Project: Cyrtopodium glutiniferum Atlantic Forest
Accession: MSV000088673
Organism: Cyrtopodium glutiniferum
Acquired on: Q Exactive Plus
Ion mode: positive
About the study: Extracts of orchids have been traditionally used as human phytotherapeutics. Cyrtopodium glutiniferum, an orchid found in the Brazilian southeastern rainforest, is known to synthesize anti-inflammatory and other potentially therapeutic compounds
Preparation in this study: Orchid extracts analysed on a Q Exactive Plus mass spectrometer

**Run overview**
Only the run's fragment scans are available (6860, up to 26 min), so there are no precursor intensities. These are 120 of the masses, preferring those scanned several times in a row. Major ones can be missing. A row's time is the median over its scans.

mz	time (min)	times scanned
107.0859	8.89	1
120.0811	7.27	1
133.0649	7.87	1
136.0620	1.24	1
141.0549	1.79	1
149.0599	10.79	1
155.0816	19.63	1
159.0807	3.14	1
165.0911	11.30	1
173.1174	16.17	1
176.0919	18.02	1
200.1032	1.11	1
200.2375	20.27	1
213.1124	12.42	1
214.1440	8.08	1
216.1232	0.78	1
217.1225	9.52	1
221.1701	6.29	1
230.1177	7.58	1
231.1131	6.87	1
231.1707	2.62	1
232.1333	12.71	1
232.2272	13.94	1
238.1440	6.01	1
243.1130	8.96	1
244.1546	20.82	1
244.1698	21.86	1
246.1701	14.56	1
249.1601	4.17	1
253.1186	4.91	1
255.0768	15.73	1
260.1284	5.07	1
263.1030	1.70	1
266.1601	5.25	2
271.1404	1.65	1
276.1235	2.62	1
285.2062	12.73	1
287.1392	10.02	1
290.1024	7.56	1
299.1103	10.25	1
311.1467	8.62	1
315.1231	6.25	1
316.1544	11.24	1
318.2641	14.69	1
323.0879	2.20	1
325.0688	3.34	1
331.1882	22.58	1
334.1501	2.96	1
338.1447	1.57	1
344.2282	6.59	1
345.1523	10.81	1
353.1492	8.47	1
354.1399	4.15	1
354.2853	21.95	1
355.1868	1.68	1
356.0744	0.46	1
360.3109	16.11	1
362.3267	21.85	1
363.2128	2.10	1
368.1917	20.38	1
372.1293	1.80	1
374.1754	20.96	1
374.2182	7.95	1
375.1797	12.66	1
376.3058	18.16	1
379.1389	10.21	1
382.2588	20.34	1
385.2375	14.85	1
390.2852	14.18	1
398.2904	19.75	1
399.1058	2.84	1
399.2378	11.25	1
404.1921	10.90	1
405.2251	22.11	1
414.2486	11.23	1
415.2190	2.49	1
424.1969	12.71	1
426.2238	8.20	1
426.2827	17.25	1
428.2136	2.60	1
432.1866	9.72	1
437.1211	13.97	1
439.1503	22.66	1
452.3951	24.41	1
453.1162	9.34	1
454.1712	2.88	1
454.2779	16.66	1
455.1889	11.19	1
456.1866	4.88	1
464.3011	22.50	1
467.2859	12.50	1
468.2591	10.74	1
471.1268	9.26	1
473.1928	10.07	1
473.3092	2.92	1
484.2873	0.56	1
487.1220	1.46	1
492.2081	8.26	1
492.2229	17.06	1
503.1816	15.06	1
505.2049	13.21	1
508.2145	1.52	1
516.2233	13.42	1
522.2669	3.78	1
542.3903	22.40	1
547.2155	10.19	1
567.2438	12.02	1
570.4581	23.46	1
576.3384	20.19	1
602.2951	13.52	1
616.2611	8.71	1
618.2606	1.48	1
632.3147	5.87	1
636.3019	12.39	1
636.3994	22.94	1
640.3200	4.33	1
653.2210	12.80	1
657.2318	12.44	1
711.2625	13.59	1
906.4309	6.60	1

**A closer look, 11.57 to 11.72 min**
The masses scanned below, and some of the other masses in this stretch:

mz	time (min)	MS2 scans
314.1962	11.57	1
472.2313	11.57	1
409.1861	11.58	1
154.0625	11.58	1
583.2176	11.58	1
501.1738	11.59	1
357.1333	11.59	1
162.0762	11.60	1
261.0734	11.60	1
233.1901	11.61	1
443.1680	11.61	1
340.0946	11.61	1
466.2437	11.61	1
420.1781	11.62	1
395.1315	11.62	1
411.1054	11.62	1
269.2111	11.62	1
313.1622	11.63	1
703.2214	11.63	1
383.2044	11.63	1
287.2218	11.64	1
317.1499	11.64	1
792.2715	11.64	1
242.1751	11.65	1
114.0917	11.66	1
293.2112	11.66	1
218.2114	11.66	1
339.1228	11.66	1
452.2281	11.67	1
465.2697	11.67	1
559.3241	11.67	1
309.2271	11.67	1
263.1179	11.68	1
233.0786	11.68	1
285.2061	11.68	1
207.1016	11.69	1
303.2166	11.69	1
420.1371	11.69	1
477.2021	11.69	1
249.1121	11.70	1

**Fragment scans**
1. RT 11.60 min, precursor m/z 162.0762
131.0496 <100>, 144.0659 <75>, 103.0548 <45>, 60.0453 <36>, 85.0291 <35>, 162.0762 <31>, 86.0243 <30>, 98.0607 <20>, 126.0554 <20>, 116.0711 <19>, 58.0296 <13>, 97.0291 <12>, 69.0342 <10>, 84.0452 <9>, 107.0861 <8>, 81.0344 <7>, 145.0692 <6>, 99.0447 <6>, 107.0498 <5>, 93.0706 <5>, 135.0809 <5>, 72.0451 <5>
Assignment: The ion is C6H12NO4+.
Candidates, with the chance of each:
  2-amino-3,4,5,6-tetrahydroxyhexanal, NC(C=O)C(O)C(O)C(O)CO as [M+H-H2O]+: 0.11
  Glucosamine, NC1C(O)OC(CO)C(O)C1O as [M+H-H2O]+: 0.05
  3-amino-2,3-dideoxy-scyllo-inosose, NC1CC(=O)C(O)C(O)C1O as [M+H]+: 0.03
  something else: 0.81
Annotated peaks:
  162.0762: C6H12NO4+ (precursor)
  144.0659: C6H10NO3+ (loss of H2O)
  126.0554: C6H8NO2+ (loss of 2 H2O)
  116.0711: C5H10NO2+ (loss of CH2O2)
  99.0447: C5H7O2+ (loss of CH5NO2)
  98.0607: C5H8NO+ (loss of CH2O2 + H2O)
  97.0291: C5H5O2+
  86.0243: C3H4NO2+ (loss of C3H8O2)
  85.0291: C4H5O2+ (loss of C2H7NO2)
  84.0452: C4H6NO+ (loss of C2H6O3)
  81.0344: C5H5O+
  72.0451: C3H6NO+ (loss of C3H6O3)
  69.0342: C4H5O+ (loss of C2H7NO3)
  60.0453: C2H6NO+
  58.0296: C2H4NO+

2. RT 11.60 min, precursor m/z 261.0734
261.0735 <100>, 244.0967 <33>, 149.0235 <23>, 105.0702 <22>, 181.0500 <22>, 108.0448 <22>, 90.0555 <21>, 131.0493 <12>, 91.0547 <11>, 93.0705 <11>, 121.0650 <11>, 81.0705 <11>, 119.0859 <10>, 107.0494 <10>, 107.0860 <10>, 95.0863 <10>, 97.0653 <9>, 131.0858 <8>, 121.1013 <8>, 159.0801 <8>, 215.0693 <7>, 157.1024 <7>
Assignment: Mass differences fit CH2O2 to 215.0693. Small ions: 149.0235 C8H5O3+, 131.0858 C10H11+, 131.0493 C9H7O+, 121.1013 C9H13+, 121.0650 C8H9O+, 119.0859 C9H11+, 108.0448 C6H6NO+, 107.0860 C8H11+, 107.0494 C7H7O+, 105.0702 C8H9+, 97.0653 C6H9O+, 95.0863 C7H11+, 93.0705 C7H9+, 91.0547 C7H7+, 90.0555 C3H8NO2+, 81.0705 C6H9+. Commonly read as 149.0235 (phthalate), 91.0547 (benzyl or tropylium), though other structures fit. No confident formula. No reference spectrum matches.

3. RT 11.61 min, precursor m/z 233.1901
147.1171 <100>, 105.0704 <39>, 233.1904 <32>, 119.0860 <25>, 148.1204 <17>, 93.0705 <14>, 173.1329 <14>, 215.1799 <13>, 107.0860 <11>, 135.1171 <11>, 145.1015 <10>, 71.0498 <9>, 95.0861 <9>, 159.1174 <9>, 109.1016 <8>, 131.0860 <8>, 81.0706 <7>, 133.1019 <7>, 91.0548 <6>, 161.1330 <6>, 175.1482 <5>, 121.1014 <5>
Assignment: The ion is C16H25O+.
Annotated peaks:
  233.1904: C16H25O+ (precursor)
  215.1799: C16H23+ (loss of H2O)
  175.1482: C13H19+ (loss of C3H6O)
  173.1329: C13H17+ (loss of C3H8O)
  161.1330: C12H17+ (loss of C4H8O)
  159.1174: C12H15+ (loss of C4H10O)
  147.1171: C11H15+ (loss of C5H10O)
  145.1015: C11H13+ (loss of C5H12O)
  135.1171: C10H15+ (loss of C6H10O)
  133.1019: C10H13+
  131.0860: C10H11+
  121.1014: C9H13+
  119.0860: C9H11+
  109.1016: C8H13+
  107.0860: C8H11+
  105.0704: C8H9+
  95.0861: C7H11+
  93.0705: C7H9+
  91.0548: C7H7+
  81.0706: C6H9+
  71.0498: C4H7O+

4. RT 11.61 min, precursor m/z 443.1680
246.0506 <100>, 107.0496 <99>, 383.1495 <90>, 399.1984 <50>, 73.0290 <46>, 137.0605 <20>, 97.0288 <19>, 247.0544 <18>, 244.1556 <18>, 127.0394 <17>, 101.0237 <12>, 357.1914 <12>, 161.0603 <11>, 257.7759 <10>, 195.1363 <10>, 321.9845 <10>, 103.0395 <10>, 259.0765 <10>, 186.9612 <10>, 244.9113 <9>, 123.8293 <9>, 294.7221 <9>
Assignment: The ion is C22H28NaO8+.
Annotated peaks:
  383.1495: C22H23O6+
  246.0506: C11H11NaO5+•
  195.1363: C10H20NaO2+
  161.0603: C10H9O2+
  137.0605: C8H9O2+
  127.0394: C6H7O3+
  107.0496: C7H7O+
  103.0395: C4H7O3+
  101.0237: C4H5O3+
  97.0288: C5H5O2+
  73.0290: C3H5O2+

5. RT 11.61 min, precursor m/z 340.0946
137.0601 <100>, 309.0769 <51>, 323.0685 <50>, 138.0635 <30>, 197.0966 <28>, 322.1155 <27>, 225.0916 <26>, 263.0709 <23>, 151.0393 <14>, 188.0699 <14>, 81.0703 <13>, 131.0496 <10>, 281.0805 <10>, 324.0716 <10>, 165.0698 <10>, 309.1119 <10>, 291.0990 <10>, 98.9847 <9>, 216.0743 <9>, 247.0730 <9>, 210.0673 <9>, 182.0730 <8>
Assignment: Tentative composition C15H19NO6P+. Another ion of the same compound would help confirm this.
Annotated peaks:
  323.0685: C15H16O6P+ (loss of NH3)
  309.0769: C14H16NO5P+•
  263.0709: C13H14NO3P+•
  197.0966: C14H13O+
  165.0698: C13H9+
  151.0393: C8H7O3+
  137.0601: C8H9O2+
  131.0496: C9H7O+
  98.9847: H4O4P+
  81.0703: C6H9+

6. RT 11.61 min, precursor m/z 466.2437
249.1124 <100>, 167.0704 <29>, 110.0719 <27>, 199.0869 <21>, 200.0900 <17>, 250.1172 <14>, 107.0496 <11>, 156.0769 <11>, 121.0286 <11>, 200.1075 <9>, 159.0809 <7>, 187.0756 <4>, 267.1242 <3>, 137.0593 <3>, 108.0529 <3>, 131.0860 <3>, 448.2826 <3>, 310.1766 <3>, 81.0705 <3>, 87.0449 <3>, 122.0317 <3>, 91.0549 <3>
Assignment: Small ions: 121.0286 C7H5O2+, 110.0719 C5H8N3+, 107.0496 C7H7O+. Commonly read as 110.0719 (histidine immonium), though other structures fit. No confident formula. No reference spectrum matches.

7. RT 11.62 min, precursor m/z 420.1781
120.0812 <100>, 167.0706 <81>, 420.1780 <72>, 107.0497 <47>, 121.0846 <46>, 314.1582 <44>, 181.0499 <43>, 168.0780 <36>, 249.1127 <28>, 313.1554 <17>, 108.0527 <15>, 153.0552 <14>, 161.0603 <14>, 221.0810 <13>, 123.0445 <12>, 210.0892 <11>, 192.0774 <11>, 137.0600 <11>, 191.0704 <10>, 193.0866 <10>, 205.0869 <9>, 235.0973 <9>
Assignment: Small ions: 153.0552 C8H9O3+, 123.0445 C7H7O2+, 120.0812 C8H10N+, 107.0497 C7H7O+. Commonly read as 120.0812 (phenylalanine immonium), though other structures fit. No confident formula. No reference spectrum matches.

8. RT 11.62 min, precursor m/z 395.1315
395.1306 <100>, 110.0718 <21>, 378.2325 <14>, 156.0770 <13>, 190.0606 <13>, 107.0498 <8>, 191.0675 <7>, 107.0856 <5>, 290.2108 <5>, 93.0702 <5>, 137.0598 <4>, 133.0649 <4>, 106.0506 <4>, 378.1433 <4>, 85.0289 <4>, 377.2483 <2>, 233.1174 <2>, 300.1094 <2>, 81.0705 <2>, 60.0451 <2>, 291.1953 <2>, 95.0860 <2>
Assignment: Tentative composition C17H24NaO9+. Another ion of the same compound would help confirm this.

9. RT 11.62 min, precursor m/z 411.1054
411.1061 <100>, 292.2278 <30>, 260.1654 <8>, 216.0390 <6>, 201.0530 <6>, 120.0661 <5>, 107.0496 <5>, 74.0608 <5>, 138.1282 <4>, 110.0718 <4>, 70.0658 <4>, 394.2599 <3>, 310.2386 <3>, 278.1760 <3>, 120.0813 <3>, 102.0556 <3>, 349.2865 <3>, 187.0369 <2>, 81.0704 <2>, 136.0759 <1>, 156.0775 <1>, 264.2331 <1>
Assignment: Small ions: 138.1282 C9H16N+, 120.0813 C8H10N+, 120.0661 C4H10NO3+, 110.0718 C5H8N3+, 107.0496 C7H7O+, 102.0556 C4H8NO2+, 81.0704 C6H9+, 74.0608 C3H8NO+, 70.0658 C4H8N+. No confident formula. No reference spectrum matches.

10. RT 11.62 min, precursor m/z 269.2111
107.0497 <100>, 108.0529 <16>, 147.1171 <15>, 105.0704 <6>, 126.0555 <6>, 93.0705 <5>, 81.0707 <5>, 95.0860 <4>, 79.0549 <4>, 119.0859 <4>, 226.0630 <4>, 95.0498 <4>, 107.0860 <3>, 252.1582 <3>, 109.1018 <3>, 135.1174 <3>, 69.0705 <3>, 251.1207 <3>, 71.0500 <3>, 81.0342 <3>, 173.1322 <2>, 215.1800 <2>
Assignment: The ion is C16H29O3+.
Annotated peaks:
  147.1171: C11H15+
  107.0497: C7H7O+
  105.0704: C8H9+
  95.0860: C7H11+
  93.0705: C7H9+
  81.0707: C6H9+
  79.0549: C6H7+

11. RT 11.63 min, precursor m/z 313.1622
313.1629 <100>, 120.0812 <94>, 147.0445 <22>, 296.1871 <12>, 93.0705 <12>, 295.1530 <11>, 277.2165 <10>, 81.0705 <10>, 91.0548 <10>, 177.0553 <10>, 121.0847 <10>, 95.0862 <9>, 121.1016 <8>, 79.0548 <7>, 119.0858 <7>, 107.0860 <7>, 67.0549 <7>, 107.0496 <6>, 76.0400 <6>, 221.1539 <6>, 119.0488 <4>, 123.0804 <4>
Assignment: Mass differences fit H2O to 295.1530. Small ions: 121.1016 C9H13+, 120.0812 C8H10N+, 119.0858 C9H11+, 107.0860 C8H11+, 107.0496 C7H7O+, 95.0862 C7H11+, 93.0705 C7H9+, 91.0548 C7H7+, 81.0705 C6H9+, 79.0548 C6H7+, 76.0400 C2H6NO2+, 67.0549 C5H7+. Commonly read as 120.0812 (phenylalanine immonium), though other structures fit. No confident formula. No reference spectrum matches.

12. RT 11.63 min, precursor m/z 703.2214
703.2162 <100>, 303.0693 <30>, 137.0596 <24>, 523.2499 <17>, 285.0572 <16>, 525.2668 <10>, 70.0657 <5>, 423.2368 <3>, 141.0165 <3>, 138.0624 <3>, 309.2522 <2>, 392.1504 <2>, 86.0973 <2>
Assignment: Small ions: 86.0973 C5H12N+, 70.0657 C4H8N+. Commonly read as 70.0657 (proline immonium), though other structures fit. No confident formula. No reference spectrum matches.

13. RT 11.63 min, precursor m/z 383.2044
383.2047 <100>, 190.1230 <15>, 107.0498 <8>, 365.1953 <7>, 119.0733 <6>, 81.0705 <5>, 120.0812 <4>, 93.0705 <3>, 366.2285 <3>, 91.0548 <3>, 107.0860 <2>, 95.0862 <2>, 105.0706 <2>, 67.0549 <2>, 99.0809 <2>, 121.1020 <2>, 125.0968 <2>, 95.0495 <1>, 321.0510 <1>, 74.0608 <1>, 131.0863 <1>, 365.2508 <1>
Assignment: Mass differences fit H2O to 365.1953. Small ions: 131.0863 C10H11+, 125.0968 C8H13O+, 121.1020 C9H13+, 120.0812 C8H10N+, 107.0860 C8H11+, 107.0498 C7H7O+, 105.0706 C8H9+, 99.0809 C6H11O+, 95.0862 C7H11+, 95.0495 C6H7O+, 93.0705 C7H9+, 91.0548 C7H7+, 81.0705 C6H9+, 74.0608 C3H8NO+, 67.0549 C5H7+. Commonly read as 120.0812 (phenylalanine immonium), 91.0548 (benzyl or tropylium), though other structures fit. No confident formula. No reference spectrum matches.

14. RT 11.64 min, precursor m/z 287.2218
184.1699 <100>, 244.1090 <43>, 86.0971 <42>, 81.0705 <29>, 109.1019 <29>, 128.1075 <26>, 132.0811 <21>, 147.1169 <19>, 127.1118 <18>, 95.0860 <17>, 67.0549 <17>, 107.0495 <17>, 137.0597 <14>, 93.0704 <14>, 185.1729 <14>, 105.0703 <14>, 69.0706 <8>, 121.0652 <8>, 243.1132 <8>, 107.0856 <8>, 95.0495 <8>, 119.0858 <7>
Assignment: Small ions: 132.0811 C9H10N+, 127.1118 C8H15O+, 109.1019 C8H13+, 95.0860 C7H11+, 86.0971 C5H12N+, 81.0705 C6H9+, 69.0706 C5H9+, 67.0549 C5H7+. Commonly read as 86.0971 (leucine or isoleucine immonium), though other structures fit. No confident formula. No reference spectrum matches.

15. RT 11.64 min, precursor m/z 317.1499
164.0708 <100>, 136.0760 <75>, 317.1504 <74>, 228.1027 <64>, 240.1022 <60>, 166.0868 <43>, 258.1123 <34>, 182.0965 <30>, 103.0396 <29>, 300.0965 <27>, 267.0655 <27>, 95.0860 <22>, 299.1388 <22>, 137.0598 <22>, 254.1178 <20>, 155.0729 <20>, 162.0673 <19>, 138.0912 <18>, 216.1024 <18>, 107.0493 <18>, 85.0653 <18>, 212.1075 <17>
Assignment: Likely formula C17H20N2O4 ([M+H]+, ion C17H21N2O4+).
Candidates for C17H20N2O4 [M+H]+, with the chance of each:
  Cc1ncc(CO)c(CNC(Cc2ccccc2)C(=O)O)c1O: 0.14
  something else: 0.86
Annotated peaks:
  317.1504: C17H21N2O4+ (precursor)
  254.1178: C16H16NO2+ (loss of CH5NO2)
  240.1022: C15H14NO2+ (loss of C2H7NO2)
  228.1027: C14H14NO2+ (loss of C3H7NO2)
  216.1024: C13H14NO2+
  212.1075: C14H14NO+
  182.0965: C13H12N+
  166.0868: C9H12NO2+
  164.0708: C9H10NO2+
  162.0673: C10H10O2+•
  155.0729: C11H9N+•
  138.0912: C8H12NO+
  137.0598: C8H9O2+
  136.0760: C8H10NO+
  107.0493: C7H7O+
  103.0396: C4H7O3+
  95.0860: C7H11+
  85.0653: C5H9O+

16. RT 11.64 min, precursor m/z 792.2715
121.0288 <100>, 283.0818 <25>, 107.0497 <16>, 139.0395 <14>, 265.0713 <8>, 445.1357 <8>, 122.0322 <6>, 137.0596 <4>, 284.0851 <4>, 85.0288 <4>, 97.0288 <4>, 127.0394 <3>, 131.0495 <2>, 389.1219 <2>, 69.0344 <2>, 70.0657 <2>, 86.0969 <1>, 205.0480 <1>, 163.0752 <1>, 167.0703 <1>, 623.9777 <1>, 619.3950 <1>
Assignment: Likely formula C37H42O18 ([M+NH4]+, ion C37H46NO18+).
Annotated peaks:
  445.1357: C19H25O12+
  283.0818: C13H15O7+
  265.0713: C13H13O6+
  139.0395: C7H7O3+
  137.0596: C8H9O2+
  121.0288: C7H5O2+
  107.0497: C7H7O+

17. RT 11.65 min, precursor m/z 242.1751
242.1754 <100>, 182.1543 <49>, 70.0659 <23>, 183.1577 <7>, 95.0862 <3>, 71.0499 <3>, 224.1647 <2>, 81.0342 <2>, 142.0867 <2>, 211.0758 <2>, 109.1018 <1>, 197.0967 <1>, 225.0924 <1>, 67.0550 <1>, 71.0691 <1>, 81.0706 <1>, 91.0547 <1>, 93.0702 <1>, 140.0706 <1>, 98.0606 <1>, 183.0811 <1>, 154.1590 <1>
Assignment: Likely formula C13H23NO3 ([M+H]+, ion C13H24NO3+).
Annotated peaks:
  242.1754: C13H24NO3+ (precursor)
  224.1647: C13H22NO2+ (loss of H2O)
  182.1543: C11H20NO+ (loss of C2H4O2)
  95.0862: C7H11+
  81.0342: C5H5O+
  71.0499: C4H7O+
  70.0659: C4H8N+

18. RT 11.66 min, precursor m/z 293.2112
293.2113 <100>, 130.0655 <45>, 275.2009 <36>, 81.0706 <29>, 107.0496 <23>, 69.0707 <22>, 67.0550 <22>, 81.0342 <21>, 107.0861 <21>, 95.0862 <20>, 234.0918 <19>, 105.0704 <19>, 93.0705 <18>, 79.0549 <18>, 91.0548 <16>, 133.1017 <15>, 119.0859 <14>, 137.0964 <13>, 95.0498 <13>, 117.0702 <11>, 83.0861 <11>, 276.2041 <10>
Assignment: Likely formula C18H28O3 ([M+H]+, ion C18H29O3+).
Annotated peaks:
  293.2113: C18H29O3+ (precursor)
  275.2009: C18H27O2+ (loss of H2O)
  137.0964: C9H13O+
  133.1017: C10H13+
  119.0859: C9H11+
  117.0702: C9H9+
  107.0861: C8H11+
  107.0496: C7H7O+
  105.0704: C8H9+
  95.0862: C7H11+
  95.0498: C6H7O+
  93.0705: C7H9+
  91.0548: C7H7+
  83.0861: C6H11+
  81.0706: C6H9+
  81.0342: C5H5O+
  79.0549: C6H7+
  69.0707: C5H9+
  67.0550: C5H7+

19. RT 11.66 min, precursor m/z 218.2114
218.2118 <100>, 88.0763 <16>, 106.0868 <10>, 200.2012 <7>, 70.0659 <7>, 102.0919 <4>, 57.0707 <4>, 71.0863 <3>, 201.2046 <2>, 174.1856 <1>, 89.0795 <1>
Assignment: Tentatively 2-[2-hydroxyethyl(octyl)amino]ethanol, CCCCCCCCN(CCO)CCO (C12H27NO2, [M+H]+). Likely class: Organonitrogen compounds.
Candidates, with the chance of each:
  2-[2-hydroxyethyl(octyl)amino]ethanol, CCCCCCCCN(CCO)CCO as [M+H]+: 0.60
  Dodecanoic acid, CCCCCCCCCCCC(=O)O as [M+NH4]+: 0.07
  something else: 0.33
Annotated peaks:
  218.2118: C12H28NO2+ (precursor)
  200.2012: C12H26NO+ (loss of H2O)
  174.1856: C10H24NO+ (loss of C2H4O)
  106.0868: C4H12NO2+
  102.0919: C5H12NO+
  88.0763: C4H10NO+
  71.0863: C5H11+
  70.0659: C4H8N+
  57.0707: C4H9+

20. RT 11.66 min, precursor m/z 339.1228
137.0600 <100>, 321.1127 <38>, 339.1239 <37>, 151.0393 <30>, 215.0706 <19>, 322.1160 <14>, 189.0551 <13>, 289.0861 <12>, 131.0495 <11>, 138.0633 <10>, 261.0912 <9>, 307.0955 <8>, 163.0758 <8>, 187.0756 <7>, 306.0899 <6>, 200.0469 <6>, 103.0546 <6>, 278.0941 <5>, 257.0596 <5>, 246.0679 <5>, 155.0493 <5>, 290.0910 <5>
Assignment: The ion is C20H19O5+.
Annotated peaks:
  339.1239: C20H19O5+ (precursor)
  321.1127: C20H17O4+ (loss of H2O)
  261.0912: C18H13O2+ (loss of C2H6O3)
  215.0706: C13H11O3+
  189.0551: C11H9O3+
  187.0756: C12H11O2+
  163.0758: C10H11O2+
  155.0493: C11H7O+
  151.0393: C8H7O3+
  137.0600: C8H9O2+
  131.0495: C9H7O+
  103.0546: C8H7+

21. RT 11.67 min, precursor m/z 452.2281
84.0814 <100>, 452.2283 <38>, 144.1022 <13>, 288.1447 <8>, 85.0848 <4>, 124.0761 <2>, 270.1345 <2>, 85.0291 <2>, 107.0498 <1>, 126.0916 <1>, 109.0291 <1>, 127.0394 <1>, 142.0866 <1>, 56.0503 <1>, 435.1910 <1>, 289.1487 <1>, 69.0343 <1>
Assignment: Likely formula C23H33NO8 ([M+H]+, ion C23H34NO8+).
Annotated peaks:
  452.2283: C23H34NO8+ (precursor)
  288.1447: C13H22NO6+
  144.1022: C7H14NO2+
  84.0814: C5H10N+

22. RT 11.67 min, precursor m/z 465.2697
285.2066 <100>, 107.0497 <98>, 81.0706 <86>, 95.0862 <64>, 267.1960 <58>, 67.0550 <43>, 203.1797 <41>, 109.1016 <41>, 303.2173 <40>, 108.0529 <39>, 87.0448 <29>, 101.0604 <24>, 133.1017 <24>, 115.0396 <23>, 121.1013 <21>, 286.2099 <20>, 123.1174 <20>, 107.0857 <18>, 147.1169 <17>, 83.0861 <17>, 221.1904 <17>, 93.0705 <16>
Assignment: Likely formula C22H40O10 ([M+H]+, ion C22H41O10+).
Annotated peaks:
  303.2173: C16H31O5+
  285.2066: C16H29O4+
  267.1960: C16H27O3+
  221.1904: C15H25O+
  203.1797: C15H23+
  147.1169: C11H15+
  133.1017: C10H13+
  123.1174: C9H15+
  121.1013: C9H13+
  115.0396: C5H7O3+
  109.1016: C8H13+
  107.0857: C8H11+
  107.0497: C7H7O+
  101.0604: C5H9O2+
  95.0862: C7H11+
  93.0705: C7H9+
  87.0448: C4H7O2+
  83.0861: C6H11+
  81.0706: C6H9+
  67.0550: C5H7+

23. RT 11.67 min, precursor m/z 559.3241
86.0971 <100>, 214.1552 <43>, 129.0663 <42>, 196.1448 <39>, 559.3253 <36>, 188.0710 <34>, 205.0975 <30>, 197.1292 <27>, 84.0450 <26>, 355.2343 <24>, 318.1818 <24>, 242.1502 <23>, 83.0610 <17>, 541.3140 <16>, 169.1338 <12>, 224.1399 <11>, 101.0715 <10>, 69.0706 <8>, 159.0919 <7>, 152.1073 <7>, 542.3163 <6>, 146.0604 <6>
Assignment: Likely formula C28H42N6O6 ([M+H]+, ion C28H43N6O6+).
Annotated peaks:
  559.3253: C28H43N6O6+ (precursor)
  541.3140: C28H41N6O5+ (loss of H2O)
  318.1818: C17H24N3O3+
  242.1502: C11H20N3O3+
  224.1399: C11H18N3O2+
  214.1552: C10H20N3O2+
  205.0975: C11H13N2O2+
  197.1292: C10H17N2O2+
  196.1448: C10H18N3O+
  188.0710: C11H10NO2+
  169.1338: C9H17N2O+
  159.0919: C10H11N2+
  152.1073: C9H14NO+
  146.0604: C9H8NO+
  129.0663: C5H9N2O2+
  101.0715: C4H9N2O+
  86.0971: C5H12N+
  84.0450: C4H6NO+
  83.0610: C4H7N2+
  69.0706: C5H9+

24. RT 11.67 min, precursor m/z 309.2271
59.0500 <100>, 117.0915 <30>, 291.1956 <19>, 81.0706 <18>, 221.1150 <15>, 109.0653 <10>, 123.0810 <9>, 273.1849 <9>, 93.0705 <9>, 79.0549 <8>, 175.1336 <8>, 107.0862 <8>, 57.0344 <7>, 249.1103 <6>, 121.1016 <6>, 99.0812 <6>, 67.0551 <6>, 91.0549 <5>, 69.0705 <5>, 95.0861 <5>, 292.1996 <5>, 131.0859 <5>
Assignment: Likely formula C15H32O6 ([M+H]+, ion C15H33O6+).
Candidates for C15H32O6 [M+H]+, with the chance of each:
  PPG (5), CC(O)COC(C)COC(C)COC(C)COC(C)CO: 0.27
  something else: 0.73
Annotated peaks:
  175.1336: C9H19O3+
  131.0859: C10H11+
  123.0810: C8H11O+
  121.1016: C9H13+
  117.0915: C6H13O2+
  109.0653: C7H9O+
  107.0862: C8H11+
  99.0812: C6H11O+
  95.0861: C7H11+
  93.0705: C7H9+
  91.0549: C7H7+
  81.0706: C6H9+
  79.0549: C6H7+
  69.0705: C5H9+
  67.0551: C5H7+
  59.0500: C3H7O+
  57.0344: C3H5O+

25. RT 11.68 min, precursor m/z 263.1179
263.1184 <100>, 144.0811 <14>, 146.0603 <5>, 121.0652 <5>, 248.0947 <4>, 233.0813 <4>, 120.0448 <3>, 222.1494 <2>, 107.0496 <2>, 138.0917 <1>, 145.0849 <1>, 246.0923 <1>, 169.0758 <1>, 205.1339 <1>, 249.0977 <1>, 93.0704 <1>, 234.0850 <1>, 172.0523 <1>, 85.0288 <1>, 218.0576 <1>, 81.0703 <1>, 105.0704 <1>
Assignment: Likely formula C17H14N2O ([M+H]+, ion C17H15N2O+).
Candidates for C17H14N2O [M+H]+, with the chance of each:
  2-(4,9-dihydro-3H-pyrido[3,4-b]indol-1-yl)phenol, Oc1ccccc1C1=NCCc2c1[nH]c1ccccc21: 0.18
  Oc1ccc(C2=NCCc3c2[nH]c2ccccc32)cc1 (in silico): 0.09
  something else: 0.73
Annotated peaks:
  263.1184: C17H15N2O+ (precursor)
  248.0947: C16H12N2O+•
  246.0923: C17H12NO+ (loss of NH3)
  169.0758: C11H9N2+ (loss of C6H6O)
  146.0603: C9H8NO+
  144.0811: C10H10N+
  121.0652: C8H9O+
  120.0448: C7H6NO+
  107.0496: C7H7O+
  105.0704: C8H9+
  93.0704: C7H9+
  81.0703: C6H9+

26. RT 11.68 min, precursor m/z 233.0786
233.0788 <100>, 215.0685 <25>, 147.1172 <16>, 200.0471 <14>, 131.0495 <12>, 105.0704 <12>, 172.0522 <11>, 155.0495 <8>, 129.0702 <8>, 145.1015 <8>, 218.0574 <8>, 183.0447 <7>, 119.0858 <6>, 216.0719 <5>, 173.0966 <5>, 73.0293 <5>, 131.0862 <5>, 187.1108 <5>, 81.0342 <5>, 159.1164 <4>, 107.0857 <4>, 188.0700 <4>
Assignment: Likely formula C11H14O4 ([M+Na]+, ion C11H14NaO4+). Another ion of the same compound would help confirm this.
Annotated peaks:
  233.0788: C11H14NaO4+ (precursor)
  215.0685: C11H12NaO3+ (loss of H2O)
  155.0495: C11H7O+
  131.0862: C10H11+
  131.0495: C9H7O+
  129.0702: C10H9+
  119.0858: C9H11+
  107.0857: C8H11+
  105.0704: C8H9+
  81.0342: C5H5O+
  73.0293: C3H5O2+

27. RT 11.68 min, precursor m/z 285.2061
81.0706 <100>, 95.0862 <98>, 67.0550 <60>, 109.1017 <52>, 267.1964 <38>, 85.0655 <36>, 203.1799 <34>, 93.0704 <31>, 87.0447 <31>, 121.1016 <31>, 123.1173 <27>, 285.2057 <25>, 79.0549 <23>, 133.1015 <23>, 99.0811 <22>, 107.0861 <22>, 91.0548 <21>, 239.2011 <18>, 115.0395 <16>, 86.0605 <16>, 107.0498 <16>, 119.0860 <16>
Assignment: The ion is C16H29O4+.
Annotated peaks:
  285.2057: C16H29O4+ (precursor)
  267.1964: C16H27O3+ (loss of H2O)
  239.2011: C15H27O2+ (loss of CH2O2)
  203.1799: C15H23+
  133.1015: C10H13+
  123.1173: C9H15+
  121.1016: C9H13+
  119.0860: C9H11+
  115.0395: C5H7O3+
  109.1017: C8H13+
  107.0861: C8H11+
  107.0498: C7H7O+
  99.0811: C6H11O+
  95.0862: C7H11+
  93.0704: C7H9+
  91.0548: C7H7+
  87.0447: C4H7O2+
  85.0655: C5H9O+
  81.0706: C6H9+
  79.0549: C6H7+
  67.0550: C5H7+

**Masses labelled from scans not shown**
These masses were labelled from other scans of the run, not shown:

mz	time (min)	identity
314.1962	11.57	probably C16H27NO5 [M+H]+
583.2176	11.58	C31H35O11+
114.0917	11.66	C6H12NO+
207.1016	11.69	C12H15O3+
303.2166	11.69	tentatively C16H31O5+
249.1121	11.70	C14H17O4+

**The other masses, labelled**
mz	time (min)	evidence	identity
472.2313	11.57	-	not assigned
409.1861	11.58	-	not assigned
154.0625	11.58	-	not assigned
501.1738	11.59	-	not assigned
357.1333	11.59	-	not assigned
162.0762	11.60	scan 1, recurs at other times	C6H12NO4+ (perhaps background, or a peak's tail)
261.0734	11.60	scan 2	not assigned
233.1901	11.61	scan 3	C16H25O+
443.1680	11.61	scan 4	C22H28NaO8+
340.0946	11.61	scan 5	tentatively C15H19NO6P+
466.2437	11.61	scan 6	not assigned
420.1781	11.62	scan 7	not assigned
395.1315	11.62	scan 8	tentatively C17H24NaO9+
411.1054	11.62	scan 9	not assigned
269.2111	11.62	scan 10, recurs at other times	C16H29O3+ (perhaps background, or a peak's tail)
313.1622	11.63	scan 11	not assigned
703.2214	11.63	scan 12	not assigned
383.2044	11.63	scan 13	not assigned
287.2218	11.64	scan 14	not assigned
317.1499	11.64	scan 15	probably C17H20N2O4 [M+H]+
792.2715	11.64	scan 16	probably C37H42O18 [M+NH4]+
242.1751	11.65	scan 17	probably C13H23NO3 [M+H]+
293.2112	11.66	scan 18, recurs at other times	probably C18H28O3 [M+H]+ (perhaps background, or a peak's tail)
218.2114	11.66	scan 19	tentatively 2-[2-hydroxyethyl(octyl)amino]ethanol, C12H27NO2 [M+H]+, usually a lab contaminant
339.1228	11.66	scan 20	C20H19O5+
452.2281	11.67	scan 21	probably C23H33NO8 [M+H]+
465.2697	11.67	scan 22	probably C22H40O10 [M+H]+
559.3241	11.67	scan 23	probably C28H42N6O6 [M+H]+
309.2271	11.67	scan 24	probably C15H32O6 [M+H]+
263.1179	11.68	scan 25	probably C17H14N2O [M+H]+
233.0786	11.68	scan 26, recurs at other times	probably C11H14O4 [M+Na]+ (perhaps background, or a peak's tail)
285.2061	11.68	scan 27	C16H29O4+
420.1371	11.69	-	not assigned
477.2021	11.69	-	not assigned